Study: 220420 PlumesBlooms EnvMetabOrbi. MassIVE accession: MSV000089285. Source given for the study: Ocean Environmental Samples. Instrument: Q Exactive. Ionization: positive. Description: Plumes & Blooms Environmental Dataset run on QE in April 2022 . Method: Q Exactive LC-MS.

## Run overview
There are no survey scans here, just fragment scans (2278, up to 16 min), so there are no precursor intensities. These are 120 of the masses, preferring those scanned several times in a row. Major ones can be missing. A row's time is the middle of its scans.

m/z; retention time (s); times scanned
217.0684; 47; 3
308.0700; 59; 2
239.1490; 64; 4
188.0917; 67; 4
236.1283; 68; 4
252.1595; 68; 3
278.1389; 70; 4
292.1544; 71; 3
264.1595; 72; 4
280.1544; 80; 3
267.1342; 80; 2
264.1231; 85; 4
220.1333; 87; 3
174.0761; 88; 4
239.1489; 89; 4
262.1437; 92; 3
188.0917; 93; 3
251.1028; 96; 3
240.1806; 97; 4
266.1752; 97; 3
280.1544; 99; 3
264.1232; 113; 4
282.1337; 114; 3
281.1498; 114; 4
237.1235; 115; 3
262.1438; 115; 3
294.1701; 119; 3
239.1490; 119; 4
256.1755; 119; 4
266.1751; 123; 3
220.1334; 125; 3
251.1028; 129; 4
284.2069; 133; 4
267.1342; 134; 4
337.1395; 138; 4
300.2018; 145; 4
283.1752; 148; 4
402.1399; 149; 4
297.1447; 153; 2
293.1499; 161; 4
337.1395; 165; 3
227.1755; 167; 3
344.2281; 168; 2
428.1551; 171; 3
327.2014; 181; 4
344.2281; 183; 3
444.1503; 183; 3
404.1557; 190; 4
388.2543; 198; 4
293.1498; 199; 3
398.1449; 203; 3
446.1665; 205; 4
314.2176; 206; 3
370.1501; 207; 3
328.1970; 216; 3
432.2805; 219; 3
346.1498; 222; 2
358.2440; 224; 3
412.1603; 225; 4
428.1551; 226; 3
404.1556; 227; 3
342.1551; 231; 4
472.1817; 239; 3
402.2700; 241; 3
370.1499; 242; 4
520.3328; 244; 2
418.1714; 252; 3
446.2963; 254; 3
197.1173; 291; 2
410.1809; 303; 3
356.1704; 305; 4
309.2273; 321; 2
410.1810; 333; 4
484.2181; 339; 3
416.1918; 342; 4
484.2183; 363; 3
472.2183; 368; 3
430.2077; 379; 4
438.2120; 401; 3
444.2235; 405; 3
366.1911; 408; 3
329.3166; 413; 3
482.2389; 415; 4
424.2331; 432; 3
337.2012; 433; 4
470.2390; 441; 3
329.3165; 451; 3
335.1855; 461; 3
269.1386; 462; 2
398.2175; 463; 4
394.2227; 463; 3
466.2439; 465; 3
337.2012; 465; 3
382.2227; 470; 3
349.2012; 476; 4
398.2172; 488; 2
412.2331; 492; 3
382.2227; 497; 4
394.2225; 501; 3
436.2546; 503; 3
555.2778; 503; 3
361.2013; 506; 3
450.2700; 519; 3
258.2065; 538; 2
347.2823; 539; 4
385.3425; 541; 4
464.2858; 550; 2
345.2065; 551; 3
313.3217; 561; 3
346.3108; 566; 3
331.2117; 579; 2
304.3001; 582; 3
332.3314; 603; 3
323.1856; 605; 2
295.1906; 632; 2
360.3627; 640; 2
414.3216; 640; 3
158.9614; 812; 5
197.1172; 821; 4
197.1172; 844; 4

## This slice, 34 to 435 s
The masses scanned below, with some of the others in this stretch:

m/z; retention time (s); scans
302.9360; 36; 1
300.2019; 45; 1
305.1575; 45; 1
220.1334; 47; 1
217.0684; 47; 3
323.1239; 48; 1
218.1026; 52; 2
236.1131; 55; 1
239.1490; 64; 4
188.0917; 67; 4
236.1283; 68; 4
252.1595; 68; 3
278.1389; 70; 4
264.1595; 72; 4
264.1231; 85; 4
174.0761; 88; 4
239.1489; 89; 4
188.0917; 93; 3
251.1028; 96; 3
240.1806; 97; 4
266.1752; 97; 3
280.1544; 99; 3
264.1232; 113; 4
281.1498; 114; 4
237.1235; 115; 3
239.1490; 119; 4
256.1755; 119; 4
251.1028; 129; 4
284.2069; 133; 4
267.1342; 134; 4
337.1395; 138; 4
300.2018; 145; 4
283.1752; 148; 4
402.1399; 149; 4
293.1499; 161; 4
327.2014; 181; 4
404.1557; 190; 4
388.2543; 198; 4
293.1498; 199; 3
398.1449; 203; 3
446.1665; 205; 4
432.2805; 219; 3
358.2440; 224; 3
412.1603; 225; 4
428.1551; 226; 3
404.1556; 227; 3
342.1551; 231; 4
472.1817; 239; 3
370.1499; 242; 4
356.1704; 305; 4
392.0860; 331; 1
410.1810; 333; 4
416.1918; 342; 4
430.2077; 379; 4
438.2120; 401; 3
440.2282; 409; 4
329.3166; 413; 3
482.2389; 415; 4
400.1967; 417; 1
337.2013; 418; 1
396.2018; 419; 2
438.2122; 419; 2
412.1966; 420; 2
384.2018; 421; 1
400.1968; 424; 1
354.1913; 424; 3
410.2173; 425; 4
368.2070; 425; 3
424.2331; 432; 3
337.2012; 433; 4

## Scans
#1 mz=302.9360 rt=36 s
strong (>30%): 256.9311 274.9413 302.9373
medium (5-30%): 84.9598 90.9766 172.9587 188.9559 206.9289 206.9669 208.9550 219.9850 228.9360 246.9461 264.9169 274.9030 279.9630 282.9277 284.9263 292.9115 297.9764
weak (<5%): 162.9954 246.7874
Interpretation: Likely inorganic or metal-containing ion. (p = 0.80)

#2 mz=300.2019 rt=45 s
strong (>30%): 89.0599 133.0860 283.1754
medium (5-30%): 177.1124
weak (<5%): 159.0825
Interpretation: Hexaethylene glycol, OCCOCCOCCOCCOCCOCCO; C12H26O7, [M+NH4]+. No standard was run. (p = 0.93).
Peaks: 89.0599 = C4H9O2+ (*CCOCCO) | 133.0860 = C6H13O3+ (*CCOCCOCCO) | 283.1754 = C12H27O7+ (loss of NH3)
Possible structures for C12H26O7 [M+NH4]+ (probability): Hexaethylene glycol, OCCOCCOCCOCCOCCOCCO: 93% | none of these: 7%

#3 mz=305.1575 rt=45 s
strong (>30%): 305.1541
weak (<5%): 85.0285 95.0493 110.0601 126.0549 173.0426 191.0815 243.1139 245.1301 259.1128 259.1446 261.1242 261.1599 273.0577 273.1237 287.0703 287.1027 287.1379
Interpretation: Elutes with scan 2, and together they fit one molecule, C12H26O7, as [M+NH4]+ there and [M+Na]+ here. From this scan alone: Low-mass fragments fit 126.0549 C6H8NO2+, 110.0601 C6H8NO+, 95.0493 C6H7O+, 85.0285 C4H5O2+. Formula: undetermined. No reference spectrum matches.

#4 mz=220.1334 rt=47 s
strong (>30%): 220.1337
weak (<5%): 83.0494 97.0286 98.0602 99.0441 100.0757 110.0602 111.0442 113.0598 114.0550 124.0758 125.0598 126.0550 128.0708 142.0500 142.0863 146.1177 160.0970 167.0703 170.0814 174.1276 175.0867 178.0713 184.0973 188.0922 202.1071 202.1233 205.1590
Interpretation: Composition C13H18NO2+; not identified further. (p = 0.97).
Peaks: 83.0494 = C5H7O+ | 97.0286 = C5H5O2+ | 98.0602 = C5H8NO+ | 99.0441 = C5H7O2+ | 100.0757 = C5H10NO+ | 110.0602 = C6H8NO+ | 111.0442 = C6H7O2+ | 113.0598 = C6H9O2+ | 114.0550 = C5H8NO2+ | 124.0758 = C7H10NO+ (loss of C6H8O) | 125.0598 = C7H9O2+ (loss of C6H9N) | 126.0550 = C6H8NO2+ (loss of C7H10) | 128.0708 = C6H10NO2+ (loss of C7H8) | 142.0863 = C7H12NO2+ (loss of C6H6) | 174.1276 = C12H16N+ (loss of CH2O2) | 202.1233 = C13H16NO+ (loss of H2O) | 220.1337 = C13H18NO2+ (precursor)

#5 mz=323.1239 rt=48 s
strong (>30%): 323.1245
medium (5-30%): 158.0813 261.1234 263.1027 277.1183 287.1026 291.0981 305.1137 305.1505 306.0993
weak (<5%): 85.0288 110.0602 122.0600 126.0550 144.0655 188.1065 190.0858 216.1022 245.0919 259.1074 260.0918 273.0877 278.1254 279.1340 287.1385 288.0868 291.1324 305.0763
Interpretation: Composition C15H19N2O6+; not identified further. (p = 0.99).
Peaks: 85.0288 = C4H5O2+ | 110.0602 = C6H8NO+ | 122.0600 = C7H8NO+ | 126.0550 = C6H8NO2+ | 144.0655 = C6H10NO3+ | 158.0813 = C7H12NO3+ | 188.1065 = C12H14NO+ | 190.0858 = C11H12NO2+ | 216.1022 = C13H14NO2+ | 245.0919 = C13H13N2O3+ (loss of C2H6O3) | 259.1074 = C14H15N2O3+ (loss of CH2O2 + H2O) | 260.0918 = C14H14NO4+ (loss of CH5NO2) | 261.1234 = C14H17N2O3+ (loss of CH2O3) | 263.1027 = C13H15N2O4+ (loss of C2H4O2) | 273.0877 = C14H13N2O4+ | 277.1183 = C14H17N2O4+ (loss of CH2O2) | 279.1340 = C14H19N2O4+ (loss of CO2) | 287.1026 = C15H15N2O4+ (loss of 2 H2O) | 288.0868 = C15H14NO5+ (loss of H2O + NH3) | 291.0981 = C14H15N2O5+ (loss of CH4O) | 305.1137 = C15H17N2O5+ (loss of H2O) | 323.1245 = C15H19N2O6+ (precursor)

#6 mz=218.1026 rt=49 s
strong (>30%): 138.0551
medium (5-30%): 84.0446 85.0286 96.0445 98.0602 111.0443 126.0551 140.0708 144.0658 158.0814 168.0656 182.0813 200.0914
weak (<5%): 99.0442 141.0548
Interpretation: Composition C9H16NO5+; not identified further. (p = 1.00).
Peaks: 84.0446 = C4H6NO+ | 85.0286 = C4H5O2+ | 96.0445 = C5H6NO+ | 98.0602 = C5H8NO+ | 99.0442 = C5H7O2+ | 111.0443 = C6H7O2+ | 126.0551 = C6H8NO2+ (loss of C3H8O3) | 138.0551 = C7H8NO2+ | 140.0708 = C7H10NO2+ (loss of C2H6O3) | 141.0548 = C7H9O3+ (loss of C2H7NO2) | 144.0658 = C6H10NO3+ (loss of C3H6O2) | 158.0814 = C7H12NO3+ (loss of C2H4O2) | 168.0656 = C8H10NO3+ | 182.0813 = C9H12NO3+ (loss of 2 H2O) | 200.0914 = C9H14NO4+ (loss of H2O)

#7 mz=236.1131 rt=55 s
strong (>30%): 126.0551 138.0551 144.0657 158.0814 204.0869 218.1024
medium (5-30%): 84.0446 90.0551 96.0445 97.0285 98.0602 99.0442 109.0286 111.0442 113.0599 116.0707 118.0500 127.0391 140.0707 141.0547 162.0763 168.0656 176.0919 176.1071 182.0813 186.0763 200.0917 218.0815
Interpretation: Likely Methyl 2-acetamido-2-deoxy-glucopyranoside, COC1OC(CO)C(O)C(O)C1NC(C)=O or a close isomer (C9H17NO6, [M+H]+). (p = 0.76). Likely class: Organooxygen compounds.
Peaks: 84.0446 = C4H6NO+ | 90.0551 = C3H8NO2+ | 96.0445 = C5H6NO+ | 97.0285 = C5H5O2+ | 98.0602 = C5H8NO+ | 99.0442 = C5H7O2+ | 109.0286 = C6H5O2+ | 111.0442 = C6H7O2+ | 113.0599 = C6H9O2+ | 116.0707 = C5H10NO2+ | 118.0500 = C4H8NO3+ | 126.0551 = C6H8NO2+ | 127.0391 = C6H7O3+ | 138.0551 = C7H8NO2+ | 140.0707 = C7H10NO2+ | 141.0547 = C7H9O3+ | 144.0657 = C6H10NO3+ (loss of C3H8O3) | 158.0814 = C7H12NO3+ (loss of C2H6O3) | 162.0763 = C6H12NO4+ (loss of C3H6O2) | 168.0656 = C8H10NO3+ | 176.0919 = C7H14NO4+ (loss of C2H4O2) | 182.0813 = C9H12NO3+ (loss of 3 H2O) | 186.0763 = C8H12NO4+ | 200.0917 = C9H14NO4+ (loss of 2 H2O) | 204.0869 = C8H14NO5+ (loss of CH4O) | 218.1024 = C9H16NO5+ (loss of H2O)

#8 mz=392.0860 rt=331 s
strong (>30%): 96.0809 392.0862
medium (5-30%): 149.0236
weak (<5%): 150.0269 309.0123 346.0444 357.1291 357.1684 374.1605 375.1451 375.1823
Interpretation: Low-mass fragments fit 96.0809 C6H10N+. Ranked ion formulas (unconfirmed): C14H19ClN3O8+ 0.23. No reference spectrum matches.

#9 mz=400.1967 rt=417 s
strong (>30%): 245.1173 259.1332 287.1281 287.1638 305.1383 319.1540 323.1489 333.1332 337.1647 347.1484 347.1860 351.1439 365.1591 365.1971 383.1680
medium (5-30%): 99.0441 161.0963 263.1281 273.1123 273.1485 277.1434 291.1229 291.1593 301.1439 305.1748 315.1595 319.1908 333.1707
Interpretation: C19H30NO8+; most likely C19H26O8 as [M+NH4]+. No structure assigned. (p = 0.98).
Peaks: 99.0441 = C5H7O2+ | 161.0963 = C11H13O+ | 259.1332 = C16H19O3+ | 263.1281 = C15H19O4+ | 273.1123 = C16H17O4+ | 273.1485 = C17H21O3+ | 277.1434 = C16H21O4+ | 287.1281 = C17H19O4+ | 287.1638 = C18H23O3+ | 291.1229 = C16H19O5+ | 291.1593 = C17H23O4+ | 301.1439 = C18H21O4+ | 305.1383 = C17H21O5+ | 305.1748 = C18H25O4+ (loss of CH5NO4) | 319.1540 = C18H23O5+ | 323.1489 = C17H23O6+ (loss of C2H7NO2) | 333.1332 = C18H21O6+ | 337.1647 = C18H25O6+ (loss of CH5NO2) | 347.1484 = C19H23O6+ (loss of 2 H2O + NH3) | 351.1439 = C18H23O7+ | 365.1591 = C19H25O7+ (loss of H2O + NH3)

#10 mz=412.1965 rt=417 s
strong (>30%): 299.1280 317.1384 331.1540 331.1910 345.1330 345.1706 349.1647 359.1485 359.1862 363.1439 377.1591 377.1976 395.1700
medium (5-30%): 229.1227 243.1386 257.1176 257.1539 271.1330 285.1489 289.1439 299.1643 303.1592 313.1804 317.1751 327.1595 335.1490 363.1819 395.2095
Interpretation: C20H30NO8+; most likely C20H26O8 as [M+NH4]+. No structure assigned. (p = 0.96).
Peaks: 229.1227 = C15H17O2+ | 243.1386 = C16H19O2+ | 257.1539 = C17H21O2+ | 271.1330 = C17H19O3+ | 285.1489 = C18H21O3+ | 289.1439 = C17H21O4+ | 299.1280 = C18H19O4+ | 299.1643 = C19H23O3+ | 303.1592 = C18H23O4+ | 317.1384 = C18H21O5+ | 317.1751 = C19H25O4+ (loss of CH5NO4) | 331.1540 = C19H23O5+ | 335.1490 = C18H23O6+ (loss of C2H7NO2) | 345.1330 = C19H21O6+ | 349.1647 = C19H25O6+ (loss of CH5NO2) | 359.1485 = C20H23O6+ (loss of 2 H2O + NH3) | 363.1439 = C19H23O7+ | 377.1591 = C20H25O7+ (loss of H2O + NH3) | 395.1700 = C20H27O8+ (loss of NH3)

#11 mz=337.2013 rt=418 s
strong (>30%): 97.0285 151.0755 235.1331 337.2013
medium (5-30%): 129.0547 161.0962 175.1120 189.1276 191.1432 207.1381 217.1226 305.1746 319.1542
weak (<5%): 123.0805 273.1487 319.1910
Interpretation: Composition C19H29O5+; not identified further. (p = 1.00).
Peaks: 97.0285 = C5H5O2+ | 123.0805 = C8H11O+ | 129.0547 = C6H9O3+ | 151.0755 = C9H11O2+ | 161.0962 = C11H13O+ | 175.1120 = C12H15O+ | 189.1276 = C13H17O+ | 191.1432 = C13H19O+ | 207.1381 = C13H19O2+ | 217.1226 = C14H17O2+ | 235.1331 = C14H19O3+ | 273.1487 = C17H21O3+ | 305.1746 = C18H25O4+ (loss of CH4O) | 319.1910 = C19H27O4+ (loss of H2O) | 337.2013 = C19H29O5+ (precursor)

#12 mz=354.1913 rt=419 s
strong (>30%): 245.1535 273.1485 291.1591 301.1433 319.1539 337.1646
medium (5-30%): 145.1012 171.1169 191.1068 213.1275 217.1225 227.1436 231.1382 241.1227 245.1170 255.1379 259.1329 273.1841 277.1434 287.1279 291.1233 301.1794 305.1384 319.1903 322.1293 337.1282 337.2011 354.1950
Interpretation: C18H28NO6+; most likely C18H24O6 as [M+NH4]+. No structure assigned. (p = 0.98).
Peaks: 145.1012 = C11H13+ | 171.1169 = C13H15+ | 191.1068 = C12H15O2+ | 213.1275 = C15H17O+ | 217.1225 = C14H17O2+ | 227.1436 = C16H19O+ | 231.1382 = C15H19O2+ | 241.1227 = C16H17O2+ | 245.1170 = C15H17O3+ | 245.1535 = C16H21O2+ | 255.1379 = C17H19O2+ | 259.1329 = C16H19O3+ | 273.1485 = C17H21O3+ | 277.1434 = C16H21O4+ (loss of C2H7NO2) | 287.1279 = C17H19O4+ | 291.1233 = C16H19O5+ | 291.1591 = C17H23O4+ (loss of CH5NO2) | 301.1433 = C18H21O4+ (loss of 2 H2O + NH3) | 305.1384 = C17H21O5+ | 319.1539 = C18H23O5+ (loss of H2O + NH3) | 337.1646 = C18H25O6+ (loss of NH3) | 354.1950 = C18H28NO6+ (precursor)

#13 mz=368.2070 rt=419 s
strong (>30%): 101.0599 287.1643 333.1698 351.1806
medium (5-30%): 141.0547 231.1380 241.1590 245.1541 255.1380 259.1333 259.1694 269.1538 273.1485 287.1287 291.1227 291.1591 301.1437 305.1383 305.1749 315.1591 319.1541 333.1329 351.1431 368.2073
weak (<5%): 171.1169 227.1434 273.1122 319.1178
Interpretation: C19H30NO6+; most likely C19H26O6 as [M+NH4]+. No structure assigned. (p = 0.97).
Peaks: 101.0599 = C5H9O2+ | 141.0547 = C7H9O3+ | 171.1169 = C13H15+ | 227.1434 = C16H19O+ | 231.1380 = C15H19O2+ | 241.1590 = C17H21O+ | 245.1541 = C16H21O2+ | 255.1380 = C17H19O2+ | 259.1333 = C16H19O3+ | 259.1694 = C17H23O2+ | 269.1538 = C18H21O2+ | 273.1122 = C16H17O4+ | 273.1485 = C17H21O3+ | 287.1287 = C17H19O4+ | 287.1643 = C18H23O3+ | 291.1227 = C16H19O5+ | 291.1591 = C17H23O4+ (loss of C2H7NO2) | 301.1437 = C18H21O4+ | 305.1383 = C17H21O5+ | 305.1749 = C18H25O4+ (loss of CH5NO2) | 315.1591 = C19H23O4+ (loss of 2 H2O + NH3) | 319.1541 = C18H23O5+ | 333.1698 = C19H25O5+ (loss of H2O + NH3) | 351.1806 = C19H27O6+ (loss of NH3) | 368.2073 = C19H30NO6+ (precursor)

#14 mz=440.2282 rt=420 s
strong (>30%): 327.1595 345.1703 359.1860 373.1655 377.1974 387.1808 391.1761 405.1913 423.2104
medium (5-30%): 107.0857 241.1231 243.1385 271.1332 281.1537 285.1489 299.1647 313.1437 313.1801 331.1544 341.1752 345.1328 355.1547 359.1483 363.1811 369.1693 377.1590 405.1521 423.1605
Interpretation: C22H34NO8+; most likely C22H30O8 as [M+NH4]+. No structure assigned. (p = 0.98).
Peaks: 107.0857 = C8H11+ | 241.1231 = C16H17O2+ | 243.1385 = C16H19O2+ | 281.1537 = C19H21O2+ | 299.1647 = C19H23O3+ | 313.1437 = C19H21O4+ | 313.1801 = C20H25O3+ | 327.1595 = C20H23O4+ | 331.1544 = C19H23O5+ | 341.1752 = C21H25O4+ | 345.1328 = C19H21O6+ | 345.1703 = C20H25O5+ | 355.1547 = C21H23O5+ | 359.1483 = C20H23O6+ | 359.1860 = C21H27O5+ | 363.1811 = C20H27O6+ (loss of C2H7NO2) | 369.1693 = C22H25O5+ | 373.1655 = C21H25O6+ | 377.1590 = C20H25O7+ | 377.1974 = C21H29O6+ (loss of CH5NO2) | 387.1808 = C22H27O6+ (loss of 2 H2O + NH3) | 391.1761 = C21H27O7+ | 405.1913 = C22H29O7+ (loss of H2O + NH3)

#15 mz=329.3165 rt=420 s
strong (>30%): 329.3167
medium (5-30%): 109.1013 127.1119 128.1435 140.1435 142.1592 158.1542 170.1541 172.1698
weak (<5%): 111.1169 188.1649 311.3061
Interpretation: Composition C19H41N2O2+; not identified further. (p = 0.99).
Peaks: 109.1013 = C8H13+ | 111.1169 = C8H15+ | 127.1119 = C8H15O+ | 128.1435 = C8H18N+ | 140.1435 = C9H18N+ | 142.1592 = C9H20N+ | 158.1542 = C9H20NO+ | 170.1541 = C10H20NO+ | 172.1698 = C10H22NO+ | 188.1649 = C10H22NO2+ | 311.3061 = C19H39N2O+ (loss of H2O) | 329.3167 = C19H41N2O2+ (precursor)

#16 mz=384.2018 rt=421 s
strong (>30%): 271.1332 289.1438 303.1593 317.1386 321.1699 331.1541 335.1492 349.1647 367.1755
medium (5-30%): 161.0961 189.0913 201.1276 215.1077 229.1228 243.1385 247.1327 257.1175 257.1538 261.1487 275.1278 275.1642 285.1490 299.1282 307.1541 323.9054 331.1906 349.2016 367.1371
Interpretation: C19H30NO7+; most likely C19H26O7 as [M+NH4]+. No structure assigned. (p = 0.97).
Peaks: 161.0961 = C11H13O+ | 189.0913 = C12H13O2+ | 201.1276 = C14H17O+ | 243.1385 = C16H19O2+ | 247.1327 = C15H19O3+ | 257.1175 = C16H17O3+ | 257.1538 = C17H21O2+ | 261.1487 = C16H21O3+ | 271.1332 = C17H19O3+ | 275.1278 = C16H19O4+ | 275.1642 = C17H23O3+ | 285.1490 = C18H21O3+ | 289.1438 = C17H21O4+ | 299.1282 = C18H19O4+ | 303.1593 = C18H23O4+ | 307.1541 = C17H23O5+ (loss of C2H7NO2) | 317.1386 = C18H21O5+ | 321.1699 = C18H25O5+ (loss of CH5NO2) | 331.1541 = C19H23O5+ (loss of 2 H2O + NH3) | 335.1492 = C18H23O6+ | 349.1647 = C19H25O6+ (loss of H2O + NH3) | 367.1755 = C19H27O7+ (loss of NH3)

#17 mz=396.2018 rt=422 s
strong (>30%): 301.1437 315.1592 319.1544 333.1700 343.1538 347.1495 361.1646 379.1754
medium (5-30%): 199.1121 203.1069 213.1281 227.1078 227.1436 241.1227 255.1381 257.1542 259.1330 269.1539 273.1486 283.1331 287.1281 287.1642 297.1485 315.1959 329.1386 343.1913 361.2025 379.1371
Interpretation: C20H30NO7+; most likely C20H26O7 as [M+NH4]+. No structure assigned. (p = 0.97).
Peaks: 199.1121 = C14H15O+ | 203.1069 = C13H15O2+ | 213.1281 = C15H17O+ | 227.1436 = C16H19O+ | 255.1381 = C17H19O2+ | 257.1542 = C17H21O2+ | 259.1330 = C16H19O3+ | 269.1539 = C18H21O2+ | 273.1486 = C17H21O3+ | 283.1331 = C18H19O3+ | 287.1281 = C17H19O4+ | 287.1642 = C18H23O3+ | 297.1485 = C19H21O3+ | 301.1437 = C18H21O4+ | 315.1592 = C19H23O4+ | 319.1544 = C18H23O5+ (loss of C2H7NO2) | 329.1386 = C19H21O5+ | 333.1700 = C19H25O5+ (loss of CH5NO2) | 343.1538 = C20H23O5+ (loss of 2 H2O + NH3) | 347.1495 = C19H23O6+ | 361.1646 = C20H25O6+ (loss of H2O + NH3) | 379.1754 = C20H27O7+ (loss of NH3)

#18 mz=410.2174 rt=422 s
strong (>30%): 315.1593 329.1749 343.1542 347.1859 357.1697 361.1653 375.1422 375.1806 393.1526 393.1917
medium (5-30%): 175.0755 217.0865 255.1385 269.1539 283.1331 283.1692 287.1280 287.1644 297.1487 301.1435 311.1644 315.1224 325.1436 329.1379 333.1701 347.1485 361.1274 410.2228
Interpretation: C21H32NO7+; most likely C21H28O7 as [M+NH4]+. No structure assigned. (p = 0.97).
Peaks: 175.0755 = C11H11O2+ | 217.0865 = C13H13O3+ | 269.1539 = C18H21O2+ | 283.1331 = C18H19O3+ | 283.1692 = C19H23O2+ | 287.1644 = C18H23O3+ | 297.1487 = C19H21O3+ | 301.1435 = C18H21O4+ | 311.1644 = C20H23O3+ | 315.1224 = C18H19O5+ | 315.1593 = C19H23O4+ | 325.1436 = C20H21O4+ | 329.1379 = C19H21O5+ | 329.1749 = C20H25O4+ | 333.1701 = C19H25O5+ (loss of C2H7NO2) | 343.1542 = C20H23O5+ | 347.1485 = C19H23O6+ | 347.1859 = C20H27O5+ (loss of CH5NO2) | 357.1697 = C21H25O5+ (loss of 2 H2O + NH3) | 361.1653 = C20H25O6+ | 375.1806 = C21H27O6+ (loss of H2O + NH3) | 393.1917 = C21H29O7+ (loss of NH3)

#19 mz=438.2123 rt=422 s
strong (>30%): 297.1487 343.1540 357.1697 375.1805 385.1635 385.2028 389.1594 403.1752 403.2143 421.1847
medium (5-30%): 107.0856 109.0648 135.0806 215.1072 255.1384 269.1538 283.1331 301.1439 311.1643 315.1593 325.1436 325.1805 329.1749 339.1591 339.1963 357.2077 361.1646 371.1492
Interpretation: C22H32NO8+; most likely C22H28O8 as [M+NH4]+. No structure assigned. (p = 0.97).
Peaks: 107.0856 = C8H11+ | 109.0648 = C7H9O+ | 135.0806 = C9H11O+ | 215.1072 = C14H15O2+ | 255.1384 = C17H19O2+ | 269.1538 = C18H21O2+ | 297.1487 = C19H21O3+ | 301.1439 = C18H21O4+ | 311.1643 = C20H23O3+ | 315.1593 = C19H23O4+ | 325.1436 = C20H21O4+ | 325.1805 = C21H25O3+ | 329.1749 = C20H25O4+ | 339.1591 = C21H23O4+ | 343.1540 = C20H23O5+ | 357.1697 = C21H25O5+ | 361.1646 = C20H25O6+ (loss of C2H7NO2) | 371.1492 = C21H23O6+ | 375.1805 = C21H27O6+ (loss of CH5NO2) | 389.1594 = C21H25O7+ | 403.1752 = C22H27O7+ (loss of H2O + NH3) | 421.1847 = C22H29O8+ (loss of NH3)

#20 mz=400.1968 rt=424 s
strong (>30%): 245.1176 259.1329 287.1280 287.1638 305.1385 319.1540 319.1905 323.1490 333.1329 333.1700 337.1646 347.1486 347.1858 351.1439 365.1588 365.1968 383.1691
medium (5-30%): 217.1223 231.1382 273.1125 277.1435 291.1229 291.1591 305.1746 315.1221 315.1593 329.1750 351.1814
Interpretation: C19H30NO8+; most likely C19H26O8 as [M+NH4]+. No structure assigned. (p = 0.95).
Peaks: 217.1223 = C14H17O2+ | 231.1382 = C15H19O2+ | 259.1329 = C16H19O3+ | 273.1125 = C16H17O4+ | 277.1435 = C16H21O4+ | 287.1280 = C17H19O4+ | 287.1638 = C18H23O3+ | 291.1229 = C16H19O5+ | 291.1591 = C17H23O4+ | 305.1385 = C17H21O5+ | 305.1746 = C18H25O4+ (loss of CH5NO4) | 315.1221 = C18H19O5+ | 319.1540 = C18H23O5+ | 323.1490 = C17H23O6+ (loss of C2H7NO2) | 333.1329 = C18H21O6+ | 337.1646 = C18H25O6+ (loss of CH5NO2) | 347.1486 = C19H23O6+ (loss of 2 H2O + NH3) | 351.1439 = C18H23O7+ | 365.1588 = C19H25O7+ (loss of H2O + NH3) | 383.1691 = C19H27O8+ (loss of NH3)

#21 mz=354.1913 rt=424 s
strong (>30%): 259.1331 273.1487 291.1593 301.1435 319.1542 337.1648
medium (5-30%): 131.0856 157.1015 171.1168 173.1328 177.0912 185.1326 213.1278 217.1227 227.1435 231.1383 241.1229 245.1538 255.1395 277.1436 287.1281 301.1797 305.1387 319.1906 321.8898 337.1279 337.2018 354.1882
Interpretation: C18H28NO6+; most likely C18H24O6 as [M+NH4]+. No structure assigned. (p = 1.00).
Peaks: 131.0856 = C10H11+ | 157.1015 = C12H13+ | 171.1168 = C13H15+ | 173.1328 = C13H17+ | 177.0912 = C11H13O2+ | 185.1326 = C14H17+ | 213.1278 = C15H17O+ | 217.1227 = C14H17O2+ | 227.1435 = C16H19O+ | 231.1383 = C15H19O2+ | 241.1229 = C16H17O2+ | 245.1538 = C16H21O2+ | 259.1331 = C16H19O3+ | 273.1487 = C17H21O3+ | 277.1436 = C16H21O4+ (loss of C2H7NO2) | 287.1281 = C17H19O4+ | 291.1593 = C17H23O4+ (loss of CH5NO2) | 301.1435 = C18H21O4+ (loss of 2 H2O + NH3) | 305.1387 = C17H21O5+ | 319.1542 = C18H23O5+ (loss of H2O + NH3) | 337.1648 = C18H25O6+ (loss of NH3) | 354.1882 = C18H28NO6+ (precursor)

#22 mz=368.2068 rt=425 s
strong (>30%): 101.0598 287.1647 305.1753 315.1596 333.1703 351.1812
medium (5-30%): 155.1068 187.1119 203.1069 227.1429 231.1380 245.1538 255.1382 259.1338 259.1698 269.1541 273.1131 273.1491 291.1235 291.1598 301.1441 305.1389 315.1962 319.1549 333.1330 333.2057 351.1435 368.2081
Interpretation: C19H30NO6+; most likely C19H26O6 as [M+NH4]+. No structure assigned. (p = 0.97).
Peaks: 101.0598 = C5H9O2+ | 155.1068 = C9H15O2+ | 187.1119 = C13H15O+ | 203.1069 = C13H15O2+ | 227.1429 = C16H19O+ | 231.1380 = C15H19O2+ | 245.1538 = C16H21O2+ | 255.1382 = C17H19O2+ | 259.1338 = C16H19O3+ | 259.1698 = C17H23O2+ | 269.1541 = C18H21O2+ | 273.1131 = C16H17O4+ | 273.1491 = C17H21O3+ | 287.1647 = C18H23O3+ | 291.1235 = C16H19O5+ | 291.1598 = C17H23O4+ (loss of C2H7NO2) | 301.1441 = C18H21O4+ | 305.1389 = C17H21O5+ | 305.1753 = C18H25O4+ (loss of CH5NO2) | 315.1596 = C19H23O4+ (loss of 2 H2O + NH3) | 319.1549 = C18H23O5+ | 333.1703 = C19H25O5+ (loss of H2O + NH3) | 351.1812 = C19H27O6+ (loss of NH3) | 368.2081 = C19H30NO6+ (precursor)

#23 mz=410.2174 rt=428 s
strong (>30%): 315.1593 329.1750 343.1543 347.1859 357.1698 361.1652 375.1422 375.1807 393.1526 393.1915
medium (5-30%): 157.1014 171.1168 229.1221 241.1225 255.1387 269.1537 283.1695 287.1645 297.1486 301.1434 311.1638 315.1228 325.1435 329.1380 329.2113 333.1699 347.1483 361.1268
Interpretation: C21H32NO7+; most likely C21H28O7 as [M+NH4]+. No structure assigned. (p = 0.97).
Peaks: 157.1014 = C12H13+ | 171.1168 = C13H15+ | 229.1221 = C15H17O2+ | 269.1537 = C18H21O2+ | 283.1695 = C19H23O2+ | 287.1645 = C18H23O3+ | 297.1486 = C19H21O3+ | 301.1434 = C18H21O4+ | 311.1638 = C20H23O3+ | 315.1228 = C18H19O5+ | 315.1593 = C19H23O4+ | 325.1435 = C20H21O4+ | 329.1380 = C19H21O5+ | 329.1750 = C20H25O4+ | 333.1699 = C19H25O5+ (loss of C2H7NO2) | 343.1543 = C20H23O5+ | 347.1483 = C19H23O6+ | 347.1859 = C20H27O5+ (loss of CH5NO2) | 357.1698 = C21H25O5+ (loss of 2 H2O + NH3) | 361.1652 = C20H25O6+ | 375.1807 = C21H27O6+ (loss of H2O + NH3) | 393.1915 = C21H29O7+ (loss of NH3)

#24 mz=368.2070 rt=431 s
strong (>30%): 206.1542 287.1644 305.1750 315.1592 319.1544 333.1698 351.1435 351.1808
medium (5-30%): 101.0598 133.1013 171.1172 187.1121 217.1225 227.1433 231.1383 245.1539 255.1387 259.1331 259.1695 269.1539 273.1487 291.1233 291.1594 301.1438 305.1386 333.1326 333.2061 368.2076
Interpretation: Composition C19H30NO6+; not identified further. (p = 1.00).
Peaks: 101.0598 = C5H9O2+ | 133.1013 = C10H13+ | 171.1172 = C13H15+ | 187.1121 = C13H15O+ | 206.1542 = C13H20NO+ | 217.1225 = C14H17O2+ | 227.1433 = C16H19O+ | 231.1383 = C15H19O2+ | 245.1539 = C16H21O2+ | 255.1387 = C17H19O2+ | 259.1331 = C16H19O3+ | 259.1695 = C17H23O2+ | 269.1539 = C18H21O2+ | 273.1487 = C17H21O3+ | 287.1644 = C18H23O3+ | 291.1233 = C16H19O5+ | 291.1594 = C17H23O4+ (loss of C2H7NO2) | 301.1438 = C18H21O4+ | 305.1386 = C17H21O5+ | 305.1750 = C18H25O4+ (loss of CH5NO2) | 315.1592 = C19H23O4+ (loss of 2 H2O + NH3) | 319.1544 = C18H23O5+ | 333.1698 = C19H25O5+ (loss of H2O + NH3) | 351.1808 = C19H27O6+ (loss of NH3) | 368.2076 = C19H30NO6+ (precursor)

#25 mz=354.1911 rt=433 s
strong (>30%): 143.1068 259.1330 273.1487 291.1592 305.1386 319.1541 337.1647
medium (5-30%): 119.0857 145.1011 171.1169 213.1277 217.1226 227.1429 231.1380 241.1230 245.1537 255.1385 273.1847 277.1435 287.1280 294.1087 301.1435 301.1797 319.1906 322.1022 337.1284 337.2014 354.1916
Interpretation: C18H28NO6+; most likely C18H24O6 as [M+NH4]+. No structure assigned. (p = 0.97).
Peaks: 119.0857 = C9H11+ | 143.1068 = C8H15O2+ | 145.1011 = C11H13+ | 171.1169 = C13H15+ | 213.1277 = C15H17O+ | 217.1226 = C14H17O2+ | 227.1429 = C16H19O+ | 231.1380 = C15H19O2+ | 241.1230 = C16H17O2+ | 245.1537 = C16H21O2+ | 255.1385 = C17H19O2+ | 259.1330 = C16H19O3+ | 273.1487 = C17H21O3+ | 277.1435 = C16H21O4+ (loss of C2H7NO2) | 287.1280 = C17H19O4+ | 291.1592 = C17H23O4+ (loss of CH5NO2) | 301.1435 = C18H21O4+ (loss of 2 H2O + NH3) | 305.1386 = C17H21O5+ | 319.1541 = C18H23O5+ (loss of H2O + NH3) | 337.1647 = C18H25O6+ (loss of NH3) | 354.1916 = C18H28NO6+ (precursor)

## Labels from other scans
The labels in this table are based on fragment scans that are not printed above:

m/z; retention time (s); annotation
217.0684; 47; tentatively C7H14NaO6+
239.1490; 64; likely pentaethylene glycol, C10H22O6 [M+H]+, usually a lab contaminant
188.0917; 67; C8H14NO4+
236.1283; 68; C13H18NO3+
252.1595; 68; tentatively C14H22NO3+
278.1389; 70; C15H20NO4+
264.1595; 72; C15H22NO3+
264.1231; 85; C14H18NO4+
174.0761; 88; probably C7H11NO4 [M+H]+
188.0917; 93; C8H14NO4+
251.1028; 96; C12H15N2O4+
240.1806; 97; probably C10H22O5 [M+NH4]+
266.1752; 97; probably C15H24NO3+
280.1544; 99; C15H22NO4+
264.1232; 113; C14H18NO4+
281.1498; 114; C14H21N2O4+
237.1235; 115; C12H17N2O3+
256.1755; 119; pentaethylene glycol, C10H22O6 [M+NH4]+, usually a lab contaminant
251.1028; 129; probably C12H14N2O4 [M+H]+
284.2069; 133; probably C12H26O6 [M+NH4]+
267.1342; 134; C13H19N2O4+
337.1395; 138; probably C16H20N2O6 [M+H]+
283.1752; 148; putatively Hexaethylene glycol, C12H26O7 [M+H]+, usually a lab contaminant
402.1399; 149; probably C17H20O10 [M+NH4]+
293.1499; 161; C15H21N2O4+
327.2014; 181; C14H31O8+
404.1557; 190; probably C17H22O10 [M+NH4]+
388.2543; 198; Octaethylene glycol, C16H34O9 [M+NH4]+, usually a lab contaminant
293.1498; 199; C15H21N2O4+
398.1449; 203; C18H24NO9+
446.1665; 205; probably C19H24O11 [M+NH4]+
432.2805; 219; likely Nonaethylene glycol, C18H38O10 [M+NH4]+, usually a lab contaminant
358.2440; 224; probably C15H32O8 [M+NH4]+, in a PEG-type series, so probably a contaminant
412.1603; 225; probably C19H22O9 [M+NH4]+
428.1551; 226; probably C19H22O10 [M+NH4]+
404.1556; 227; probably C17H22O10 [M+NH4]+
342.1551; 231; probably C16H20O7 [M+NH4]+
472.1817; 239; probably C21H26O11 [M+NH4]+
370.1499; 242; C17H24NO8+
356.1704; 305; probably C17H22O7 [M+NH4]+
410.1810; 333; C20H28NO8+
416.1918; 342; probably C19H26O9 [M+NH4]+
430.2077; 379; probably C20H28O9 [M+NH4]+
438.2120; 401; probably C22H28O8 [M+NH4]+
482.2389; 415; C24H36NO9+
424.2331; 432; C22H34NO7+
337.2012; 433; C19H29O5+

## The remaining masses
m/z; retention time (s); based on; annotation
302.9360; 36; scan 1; probably an inorganic or metal-containing ion
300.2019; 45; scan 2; Hexaethylene glycol, C12H26O7 [M+NH4]+, usually a lab contaminant
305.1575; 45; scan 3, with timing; probably [M+Na]+ of the molecule that gives 300.2019 (Hexaethylene glycol), usually a lab contaminant
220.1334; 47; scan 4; C13H18NO2+
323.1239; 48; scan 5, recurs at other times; C15H19N2O6+ (perhaps background, or a peak's tail)
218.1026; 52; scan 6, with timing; probably [M+H-H2O]+ of the molecule that gives 236.1131 (likely Methyl 2-acetamido-2-deoxy-glucopyranoside or an isomer)
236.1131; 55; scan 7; likely Methyl 2-acetamido-2-deoxy-glucopyranoside or an isomer, C9H17NO6 [M+H]+
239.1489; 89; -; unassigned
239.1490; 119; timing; probably [M+H]+ of the molecule that gives 256.1755 (pentaethylene glycol), usually a lab contaminant
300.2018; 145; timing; probably [M+NH4]+ of the molecule that gives 283.1752 (putatively Hexaethylene glycol), usually a lab contaminant
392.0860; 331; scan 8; unassigned
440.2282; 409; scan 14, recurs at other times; probably C22H30O8 [M+NH4]+ (perhaps background, or a peak's tail)
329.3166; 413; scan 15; C19H41N2O2+
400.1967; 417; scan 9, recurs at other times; probably C19H26O8 [M+NH4]+ (perhaps background, or a peak's tail)
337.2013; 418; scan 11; C19H29O5+
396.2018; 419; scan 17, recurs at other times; probably C20H26O7 [M+NH4]+ (perhaps background, or a peak's tail)
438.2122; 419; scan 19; probably C22H28O8 [M+NH4]+
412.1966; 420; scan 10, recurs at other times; probably C20H26O8 [M+NH4]+ (perhaps background, or a peak's tail)
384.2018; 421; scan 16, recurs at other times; probably C19H26O7 [M+NH4]+ (perhaps background, or a peak's tail)
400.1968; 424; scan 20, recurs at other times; probably C19H26O8 [M+NH4]+ (perhaps background, or a peak's tail)
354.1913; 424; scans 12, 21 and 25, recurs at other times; probably C18H24O6 [M+NH4]+ (perhaps background, or a peak's tail)
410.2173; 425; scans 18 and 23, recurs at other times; probably C21H28O7 [M+NH4]+ (perhaps background, or a peak's tail)
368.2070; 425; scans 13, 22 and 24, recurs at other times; probably C19H26O6 [M+NH4]+ (perhaps background, or a peak's tail)

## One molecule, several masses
- At 45 s, 2 masses probably come from one molecule, Hexaethylene glycol (C12H26O7), usually a lab contaminant: 300.2019 [M+NH4]+ and 305.1575 [M+Na]+.
- At 55 s, 2 masses probably come from one molecule, likely Methyl 2-acetamido-2-deoxy-glucopyranoside or an isomer (C9H17NO6): 236.1131 [M+H]+ and 218.1026 [M+H-H2O]+.
- At 119 s, 2 masses probably come from one molecule, pentaethylene glycol (C10H22O6), usually a lab contaminant: 256.1755 [M+NH4]+ and 239.1490 [M+H]+.
- At 148 s, 2 masses probably come from one molecule, putatively Hexaethylene glycol (C12H26O7), usually a lab contaminant: 283.1752 [M+H]+ and 300.2018 [M+NH4]+.